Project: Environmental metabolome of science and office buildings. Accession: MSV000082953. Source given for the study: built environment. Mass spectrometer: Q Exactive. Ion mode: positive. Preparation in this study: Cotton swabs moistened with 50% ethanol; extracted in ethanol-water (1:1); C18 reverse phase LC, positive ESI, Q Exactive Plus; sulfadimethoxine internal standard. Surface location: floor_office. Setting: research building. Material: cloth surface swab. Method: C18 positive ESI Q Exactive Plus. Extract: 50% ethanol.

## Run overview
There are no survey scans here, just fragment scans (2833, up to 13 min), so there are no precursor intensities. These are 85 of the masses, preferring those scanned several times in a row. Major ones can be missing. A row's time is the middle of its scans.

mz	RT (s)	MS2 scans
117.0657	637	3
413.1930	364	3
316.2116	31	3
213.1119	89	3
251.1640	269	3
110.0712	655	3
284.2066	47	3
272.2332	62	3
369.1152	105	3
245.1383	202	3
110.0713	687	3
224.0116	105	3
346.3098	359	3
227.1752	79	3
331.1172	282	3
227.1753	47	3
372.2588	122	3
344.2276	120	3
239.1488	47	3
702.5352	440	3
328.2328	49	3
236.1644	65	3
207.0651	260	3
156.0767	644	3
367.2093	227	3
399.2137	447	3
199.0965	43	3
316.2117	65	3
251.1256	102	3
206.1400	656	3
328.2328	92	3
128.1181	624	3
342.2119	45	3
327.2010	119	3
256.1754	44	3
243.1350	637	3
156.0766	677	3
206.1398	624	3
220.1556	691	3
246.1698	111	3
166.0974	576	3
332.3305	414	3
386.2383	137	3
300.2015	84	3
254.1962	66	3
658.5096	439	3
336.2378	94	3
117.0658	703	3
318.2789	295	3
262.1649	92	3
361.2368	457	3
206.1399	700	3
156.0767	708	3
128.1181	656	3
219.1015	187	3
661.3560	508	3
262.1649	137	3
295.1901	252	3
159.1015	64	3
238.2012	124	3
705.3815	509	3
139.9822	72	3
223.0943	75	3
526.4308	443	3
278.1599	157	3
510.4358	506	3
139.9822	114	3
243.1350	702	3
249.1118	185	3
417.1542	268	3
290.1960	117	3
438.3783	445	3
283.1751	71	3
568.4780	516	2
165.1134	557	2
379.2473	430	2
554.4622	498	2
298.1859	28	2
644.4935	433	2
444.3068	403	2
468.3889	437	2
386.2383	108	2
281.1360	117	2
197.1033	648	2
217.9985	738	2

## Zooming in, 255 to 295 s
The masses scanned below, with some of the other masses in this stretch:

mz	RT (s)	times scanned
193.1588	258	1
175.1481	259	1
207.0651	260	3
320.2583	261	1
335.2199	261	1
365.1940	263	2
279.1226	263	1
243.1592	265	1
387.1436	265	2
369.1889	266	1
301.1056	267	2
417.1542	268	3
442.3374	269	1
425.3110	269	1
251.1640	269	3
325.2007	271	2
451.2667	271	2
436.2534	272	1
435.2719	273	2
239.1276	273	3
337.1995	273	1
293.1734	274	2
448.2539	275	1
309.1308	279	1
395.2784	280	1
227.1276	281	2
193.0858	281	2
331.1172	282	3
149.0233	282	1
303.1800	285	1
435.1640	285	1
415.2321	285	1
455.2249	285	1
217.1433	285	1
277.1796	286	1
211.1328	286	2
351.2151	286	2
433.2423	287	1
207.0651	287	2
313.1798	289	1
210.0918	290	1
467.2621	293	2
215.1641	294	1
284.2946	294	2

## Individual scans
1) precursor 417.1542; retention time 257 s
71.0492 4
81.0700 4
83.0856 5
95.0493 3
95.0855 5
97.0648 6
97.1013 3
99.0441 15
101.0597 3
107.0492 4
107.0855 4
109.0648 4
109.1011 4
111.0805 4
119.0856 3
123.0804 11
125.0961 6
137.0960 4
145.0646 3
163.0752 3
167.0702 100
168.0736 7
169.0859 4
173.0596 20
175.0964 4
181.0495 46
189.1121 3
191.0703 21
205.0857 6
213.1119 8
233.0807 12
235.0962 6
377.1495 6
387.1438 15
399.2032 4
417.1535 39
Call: Tentatively Ciwujiatone, COc1cc(C(=O)C2COC(c3cc(OC)c(O)c(OC)c3)C2CO)cc(OC)c1O (C22H26O9, [M+H-H2O]+). Likely class: Furanoid lignans.
Possible structures for C22H26O9 [M+H-H2O]+ (probability): 0.55 Ciwujiatone, COc1cc(C(=O)C2COC(c3cc(OC)c(O)c(OC)c3)C2CO)cc(OC)c1O; 0.03 COc1cc(C2OCC3C2COC3(O)c2cc(OC)c(O)c(OC)c2)cc(OC)c1O (in silico); 0.42 something else

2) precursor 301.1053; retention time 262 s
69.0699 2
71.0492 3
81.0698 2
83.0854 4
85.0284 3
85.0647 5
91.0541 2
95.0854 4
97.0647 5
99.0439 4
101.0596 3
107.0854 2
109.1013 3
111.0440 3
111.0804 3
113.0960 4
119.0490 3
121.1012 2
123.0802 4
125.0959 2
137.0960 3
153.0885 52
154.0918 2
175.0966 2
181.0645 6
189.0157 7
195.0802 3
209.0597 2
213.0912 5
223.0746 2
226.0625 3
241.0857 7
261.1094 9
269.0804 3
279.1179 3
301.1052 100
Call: Ion C15H18NaO5+, likely [M+Na]+ of C15H18O5; structure open. Another ion of the same compound would help confirm this.

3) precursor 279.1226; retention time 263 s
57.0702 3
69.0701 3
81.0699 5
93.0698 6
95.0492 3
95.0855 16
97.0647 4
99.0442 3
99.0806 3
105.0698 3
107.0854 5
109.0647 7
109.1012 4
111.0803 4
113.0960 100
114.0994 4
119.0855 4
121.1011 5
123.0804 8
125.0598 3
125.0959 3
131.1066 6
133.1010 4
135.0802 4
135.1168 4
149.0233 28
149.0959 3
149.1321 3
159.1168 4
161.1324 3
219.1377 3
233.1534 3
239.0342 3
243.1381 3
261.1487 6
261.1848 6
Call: Elutes with scan 2, and together they fit one molecule, C15H18O5, as [M+Na]+ there and [M+H]+ here. Tentatively 2-(6-oxoheptoxycarbonyl)benzoic acid, CC(=O)CCCCCOC(=O)c1ccccc1C(=O)O (C15H18O5, [M+H]+). Likely class: Benzene and substituted derivatives.
Possible structures for C15H18O5 [M+H]+ (probability): 0.65 2-(6-oxoheptoxycarbonyl)benzoic acid, CC(=O)CCCCCOC(=O)c1ccccc1C(=O)O; 0.35 something else

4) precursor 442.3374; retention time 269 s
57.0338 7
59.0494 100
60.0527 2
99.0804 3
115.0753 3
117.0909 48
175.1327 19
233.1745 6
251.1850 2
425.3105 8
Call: Assigned ions: 175.1327 C9H19O3+, 117.0909 C6H13O2+, 59.0494 C3H7O+. [M+NH4]+ of C21H44O8, probably PPG (7), CC(O)COC(C)COC(C)COC(C)COC(C)COC(C)COC(C)CO. Likely class: Organooxygen compounds.
Possible structures for C21H44O8 [M+NH4]+ (probability): 0.86 PPG (7), CC(O)COC(C)COC(C)COC(C)COC(C)COC(C)COC(C)CO; 0.03 CC(O)COCC(C)OCC(C)OCC(C)OCC(C)OCC(C)OCC(C)O; 0.11 something else

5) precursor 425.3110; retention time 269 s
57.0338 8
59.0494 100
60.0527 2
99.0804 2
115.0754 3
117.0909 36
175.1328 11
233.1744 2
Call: Elutes with scan 4, and the two masses fit one molecule, C21H44O8, as [M+NH4]+ there and [M+H]+ here. Assigned ions: 175.1328 C9H19O3+, 117.0909 C6H13O2+, 59.0494 C3H7O+. [M+H]+ of PPG (7) (C21H44O8); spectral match. CC(O)COC(C)COC(C)COC(C)COC(C)COC(C)COC(C)CO Stereochemistry is not determined. (Organic oxygen compounds / Organooxygen compounds)

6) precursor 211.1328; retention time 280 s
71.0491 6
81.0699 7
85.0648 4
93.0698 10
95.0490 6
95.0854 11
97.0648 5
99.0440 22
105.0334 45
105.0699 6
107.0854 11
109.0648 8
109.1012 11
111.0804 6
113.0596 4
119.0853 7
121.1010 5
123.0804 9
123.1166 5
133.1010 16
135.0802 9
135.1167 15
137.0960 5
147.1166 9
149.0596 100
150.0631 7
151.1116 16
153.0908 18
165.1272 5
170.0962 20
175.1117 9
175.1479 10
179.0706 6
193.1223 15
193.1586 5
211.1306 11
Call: Assigned product ions: 149.0596 C9H9O2+, 105.0334 C7H5O+. Composition C12H19O3+; not identified further.

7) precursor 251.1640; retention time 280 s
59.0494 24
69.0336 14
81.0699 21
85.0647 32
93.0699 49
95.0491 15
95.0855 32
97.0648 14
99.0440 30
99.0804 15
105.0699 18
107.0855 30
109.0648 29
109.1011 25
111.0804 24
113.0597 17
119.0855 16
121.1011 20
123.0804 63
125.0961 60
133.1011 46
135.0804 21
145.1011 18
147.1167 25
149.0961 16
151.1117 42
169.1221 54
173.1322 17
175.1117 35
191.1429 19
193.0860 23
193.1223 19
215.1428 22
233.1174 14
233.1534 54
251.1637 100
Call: Ion C15H23O3+, likely [M+H]+ of C15H22O3; structure open.
Possible structures for C15H22O3 [M+H]+ (probability): 0.40 2-cis,4-trans-xanthoxin, CC(C=CC12OC1(C)CC(O)CC2(C)C)=CC=O; 0.05 CC(C=CC12OC(CC1(C)C)CC2(C)O)=CC=O; 0.04 CC(=O)C=CC1C(C2(C)CCC(=O)O2)CC1(C)C; 0.03 pentadeca-3,12-diene-2,8,14-trione, CC(=O)C=CCCCC(=O)CCCC=CC(C)=O; 0.48 something else

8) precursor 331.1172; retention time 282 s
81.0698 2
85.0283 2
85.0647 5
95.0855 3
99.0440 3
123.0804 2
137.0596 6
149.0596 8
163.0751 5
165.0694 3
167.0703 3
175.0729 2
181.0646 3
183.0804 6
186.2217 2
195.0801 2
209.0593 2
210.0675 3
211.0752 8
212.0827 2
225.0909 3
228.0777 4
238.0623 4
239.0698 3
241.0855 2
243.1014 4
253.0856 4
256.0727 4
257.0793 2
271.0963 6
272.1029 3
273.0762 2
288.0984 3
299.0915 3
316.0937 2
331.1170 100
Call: Ion C18H19O6+, likely [M+H]+ of C18H18O6; structure open.

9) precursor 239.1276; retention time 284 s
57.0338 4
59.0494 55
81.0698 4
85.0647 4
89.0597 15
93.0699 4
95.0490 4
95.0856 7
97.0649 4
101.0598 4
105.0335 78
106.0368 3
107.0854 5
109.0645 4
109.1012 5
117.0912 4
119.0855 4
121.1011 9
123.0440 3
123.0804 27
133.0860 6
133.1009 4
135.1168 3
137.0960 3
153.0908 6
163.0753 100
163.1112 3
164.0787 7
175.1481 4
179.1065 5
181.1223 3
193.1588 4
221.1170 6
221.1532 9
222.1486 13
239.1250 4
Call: Ion C13H19O4+, likely [M+H]+ of C13H18O4; structure open. Likely class: Benzene and substituted derivatives.
Possible structures for C13H18O4 [M+H]+ (probability): 0.10 1-(2-hydroxypropoxy)propan-2-yl benzoate, CC(O)COCC(C)OC(=O)c1ccccc1; 0.90 something else

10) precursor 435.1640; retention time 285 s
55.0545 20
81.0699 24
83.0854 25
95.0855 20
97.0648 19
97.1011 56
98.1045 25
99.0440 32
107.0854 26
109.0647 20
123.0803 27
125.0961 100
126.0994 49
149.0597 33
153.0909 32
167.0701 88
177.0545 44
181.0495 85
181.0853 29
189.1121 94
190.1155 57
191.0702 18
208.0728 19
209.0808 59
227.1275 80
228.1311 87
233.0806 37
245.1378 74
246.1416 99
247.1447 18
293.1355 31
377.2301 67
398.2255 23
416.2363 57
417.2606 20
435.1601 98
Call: Tentative composition C22H27O9+. Another ion of the same compound would help confirm this.

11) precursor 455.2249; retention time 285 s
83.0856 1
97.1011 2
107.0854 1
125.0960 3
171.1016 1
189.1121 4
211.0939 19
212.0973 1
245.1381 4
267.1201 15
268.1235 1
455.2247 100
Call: Fragments: 267.1201 C12H20NaO5+, 245.1381 C12H21O5+, 211.0939 C9H16NaO4+, 189.1121 C9H17O4+. Tentative composition C21H36NaO9+.

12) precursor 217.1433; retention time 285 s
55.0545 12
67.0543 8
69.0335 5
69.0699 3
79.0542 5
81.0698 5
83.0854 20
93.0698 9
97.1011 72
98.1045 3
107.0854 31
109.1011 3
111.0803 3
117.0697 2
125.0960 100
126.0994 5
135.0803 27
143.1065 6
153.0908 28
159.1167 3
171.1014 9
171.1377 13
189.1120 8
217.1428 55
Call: Tentatively azelaic acid monoethyl ester, CCOC(=O)CCCCCCCC(=O)O (C11H20O4, [M+H]+).
Possible structures for C11H20O4 [M+H]+ (probability): 0.55 azelaic acid monoethyl ester, CCOC(=O)CCCCCCCC(=O)O; 0.03 Undecanedioic acid, O=C(O)CCCCCCCCCC(=O)O; 0.42 something else

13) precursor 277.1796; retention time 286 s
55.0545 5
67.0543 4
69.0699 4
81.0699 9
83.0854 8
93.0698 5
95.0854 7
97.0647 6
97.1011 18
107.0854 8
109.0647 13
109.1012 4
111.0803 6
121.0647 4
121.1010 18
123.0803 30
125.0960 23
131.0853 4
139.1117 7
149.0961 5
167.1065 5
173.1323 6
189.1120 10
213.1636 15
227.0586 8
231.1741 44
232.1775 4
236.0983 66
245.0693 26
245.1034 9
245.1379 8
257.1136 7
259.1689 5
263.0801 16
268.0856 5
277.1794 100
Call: Composition C17H25O3+; not identified further.
Possible structures for C17H24O3 [M+H]+ (probability): 0.44 13-Keto-8(14)-Podocarpen-18-oic acid, CC1(C(=O)O)CCCC2(C)C3CCC(=O)C=C3CCC12; 0.56 something else

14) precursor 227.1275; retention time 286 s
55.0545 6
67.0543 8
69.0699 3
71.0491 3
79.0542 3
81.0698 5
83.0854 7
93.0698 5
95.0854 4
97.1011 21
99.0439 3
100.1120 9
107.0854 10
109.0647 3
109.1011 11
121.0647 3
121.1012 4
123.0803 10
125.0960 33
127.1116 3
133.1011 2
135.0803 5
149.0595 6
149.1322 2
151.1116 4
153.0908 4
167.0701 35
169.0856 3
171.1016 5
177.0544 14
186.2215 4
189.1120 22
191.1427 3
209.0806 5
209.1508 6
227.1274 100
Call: Composition C12H19O4+; not identified further. May be an in-source fragment.

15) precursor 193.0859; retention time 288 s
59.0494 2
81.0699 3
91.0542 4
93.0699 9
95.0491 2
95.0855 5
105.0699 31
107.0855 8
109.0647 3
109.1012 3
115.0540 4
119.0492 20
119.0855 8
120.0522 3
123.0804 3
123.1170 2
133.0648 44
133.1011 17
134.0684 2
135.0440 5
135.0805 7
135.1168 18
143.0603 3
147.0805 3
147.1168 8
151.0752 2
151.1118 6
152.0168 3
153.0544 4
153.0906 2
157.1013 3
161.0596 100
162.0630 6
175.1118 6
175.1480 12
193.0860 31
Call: Composition C11H13O3+; not identified further.

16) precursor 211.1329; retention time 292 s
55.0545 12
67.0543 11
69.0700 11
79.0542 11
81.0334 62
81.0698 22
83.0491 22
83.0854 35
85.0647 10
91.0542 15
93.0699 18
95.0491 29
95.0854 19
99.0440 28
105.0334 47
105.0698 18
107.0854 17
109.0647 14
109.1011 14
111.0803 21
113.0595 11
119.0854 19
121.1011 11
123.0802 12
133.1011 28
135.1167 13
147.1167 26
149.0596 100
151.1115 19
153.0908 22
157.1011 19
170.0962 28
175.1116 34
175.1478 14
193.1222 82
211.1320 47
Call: Peaks explained: 193.1222 C12H17O2+, 175.1116 C12H15O+, 149.0596 C9H9O2+, 105.0334 C7H5O+, 83.0854 C6H11+, 81.0334 C5H5O+. Composition C12H19O3+; not identified further.

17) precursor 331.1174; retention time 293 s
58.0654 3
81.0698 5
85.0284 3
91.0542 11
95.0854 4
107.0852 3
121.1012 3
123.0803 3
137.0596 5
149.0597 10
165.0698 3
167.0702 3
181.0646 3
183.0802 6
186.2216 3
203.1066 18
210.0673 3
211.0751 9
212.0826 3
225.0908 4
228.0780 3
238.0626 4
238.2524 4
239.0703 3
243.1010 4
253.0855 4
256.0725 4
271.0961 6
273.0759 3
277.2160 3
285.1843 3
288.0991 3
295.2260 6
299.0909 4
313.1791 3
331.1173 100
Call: Fragments: 271.0961 C16H15O4+, 211.0751 C14H11O2+, 203.1066 C13H15O2+, 183.0802 C13H11O+, 149.0597 C9H9O2+, 91.0542 C7H7+. Ion C18H19O6+, likely [M+H]+ of C18H18O6; structure open.

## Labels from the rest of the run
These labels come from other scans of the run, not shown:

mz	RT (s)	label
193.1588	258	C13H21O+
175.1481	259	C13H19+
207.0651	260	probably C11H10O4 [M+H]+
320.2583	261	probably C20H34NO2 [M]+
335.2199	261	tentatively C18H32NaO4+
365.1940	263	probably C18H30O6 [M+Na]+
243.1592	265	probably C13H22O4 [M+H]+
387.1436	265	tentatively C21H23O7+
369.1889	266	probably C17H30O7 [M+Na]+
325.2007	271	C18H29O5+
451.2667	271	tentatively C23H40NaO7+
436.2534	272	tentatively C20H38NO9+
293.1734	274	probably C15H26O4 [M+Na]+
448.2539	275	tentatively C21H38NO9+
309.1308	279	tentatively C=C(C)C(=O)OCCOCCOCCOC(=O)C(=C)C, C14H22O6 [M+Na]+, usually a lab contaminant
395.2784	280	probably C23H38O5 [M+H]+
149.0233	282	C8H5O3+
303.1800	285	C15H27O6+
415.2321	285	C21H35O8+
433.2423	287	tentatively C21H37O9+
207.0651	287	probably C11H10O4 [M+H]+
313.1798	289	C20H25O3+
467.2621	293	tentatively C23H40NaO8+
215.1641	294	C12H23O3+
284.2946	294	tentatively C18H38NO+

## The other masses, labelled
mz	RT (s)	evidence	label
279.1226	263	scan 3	tentatively 2-(6-oxoheptoxycarbonyl)benzoic acid, C15H18O5 [M+H]+
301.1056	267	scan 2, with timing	probably [M+Na]+ of the molecule that gives 279.1226 (tentatively 2-(6-oxoheptoxycarbonyl)benzoic acid)
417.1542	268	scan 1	tentatively Ciwujiatone, C22H26O9 [M+H-H2O]+
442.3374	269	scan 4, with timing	probably [M+NH4]+ of the molecule that gives 425.3110 (putatively PPG (7)), usually a lab contaminant
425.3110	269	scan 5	putatively PPG (7), C21H44O8 [M+H]+, usually a lab contaminant
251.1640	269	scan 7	probably C15H22O3 [M+H]+
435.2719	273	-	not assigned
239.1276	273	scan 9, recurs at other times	probably C13H18O4 [M+H]+ (perhaps background, or a peak's tail)
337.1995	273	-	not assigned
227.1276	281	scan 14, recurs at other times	C12H19O4+ (perhaps background, or a peak's tail)
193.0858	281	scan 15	C11H13O3+
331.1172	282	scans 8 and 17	probably C18H18O6 [M+H]+
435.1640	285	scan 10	tentatively C22H27O9+
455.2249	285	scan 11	tentatively C21H36NaO9+
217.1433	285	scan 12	tentatively azelaic acid monoethyl ester, C11H20O4 [M+H]+
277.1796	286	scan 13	C17H25O3+
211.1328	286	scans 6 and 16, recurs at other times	C12H19O3+ (perhaps background, or a peak's tail)
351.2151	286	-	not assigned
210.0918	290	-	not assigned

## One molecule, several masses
- At 263 s, 2 masses probably come from one molecule, tentatively 2-(6-oxoheptoxycarbonyl)benzoic acid (C15H18O5): 279.1226 [M+H]+ and 301.1056 [M+Na]+.
- At 269 s, 2 masses probably come from one molecule, putatively PPG (7) (C21H44O8), usually a lab contaminant: 425.3110 [M+H]+ and 442.3374 [M+NH4]+.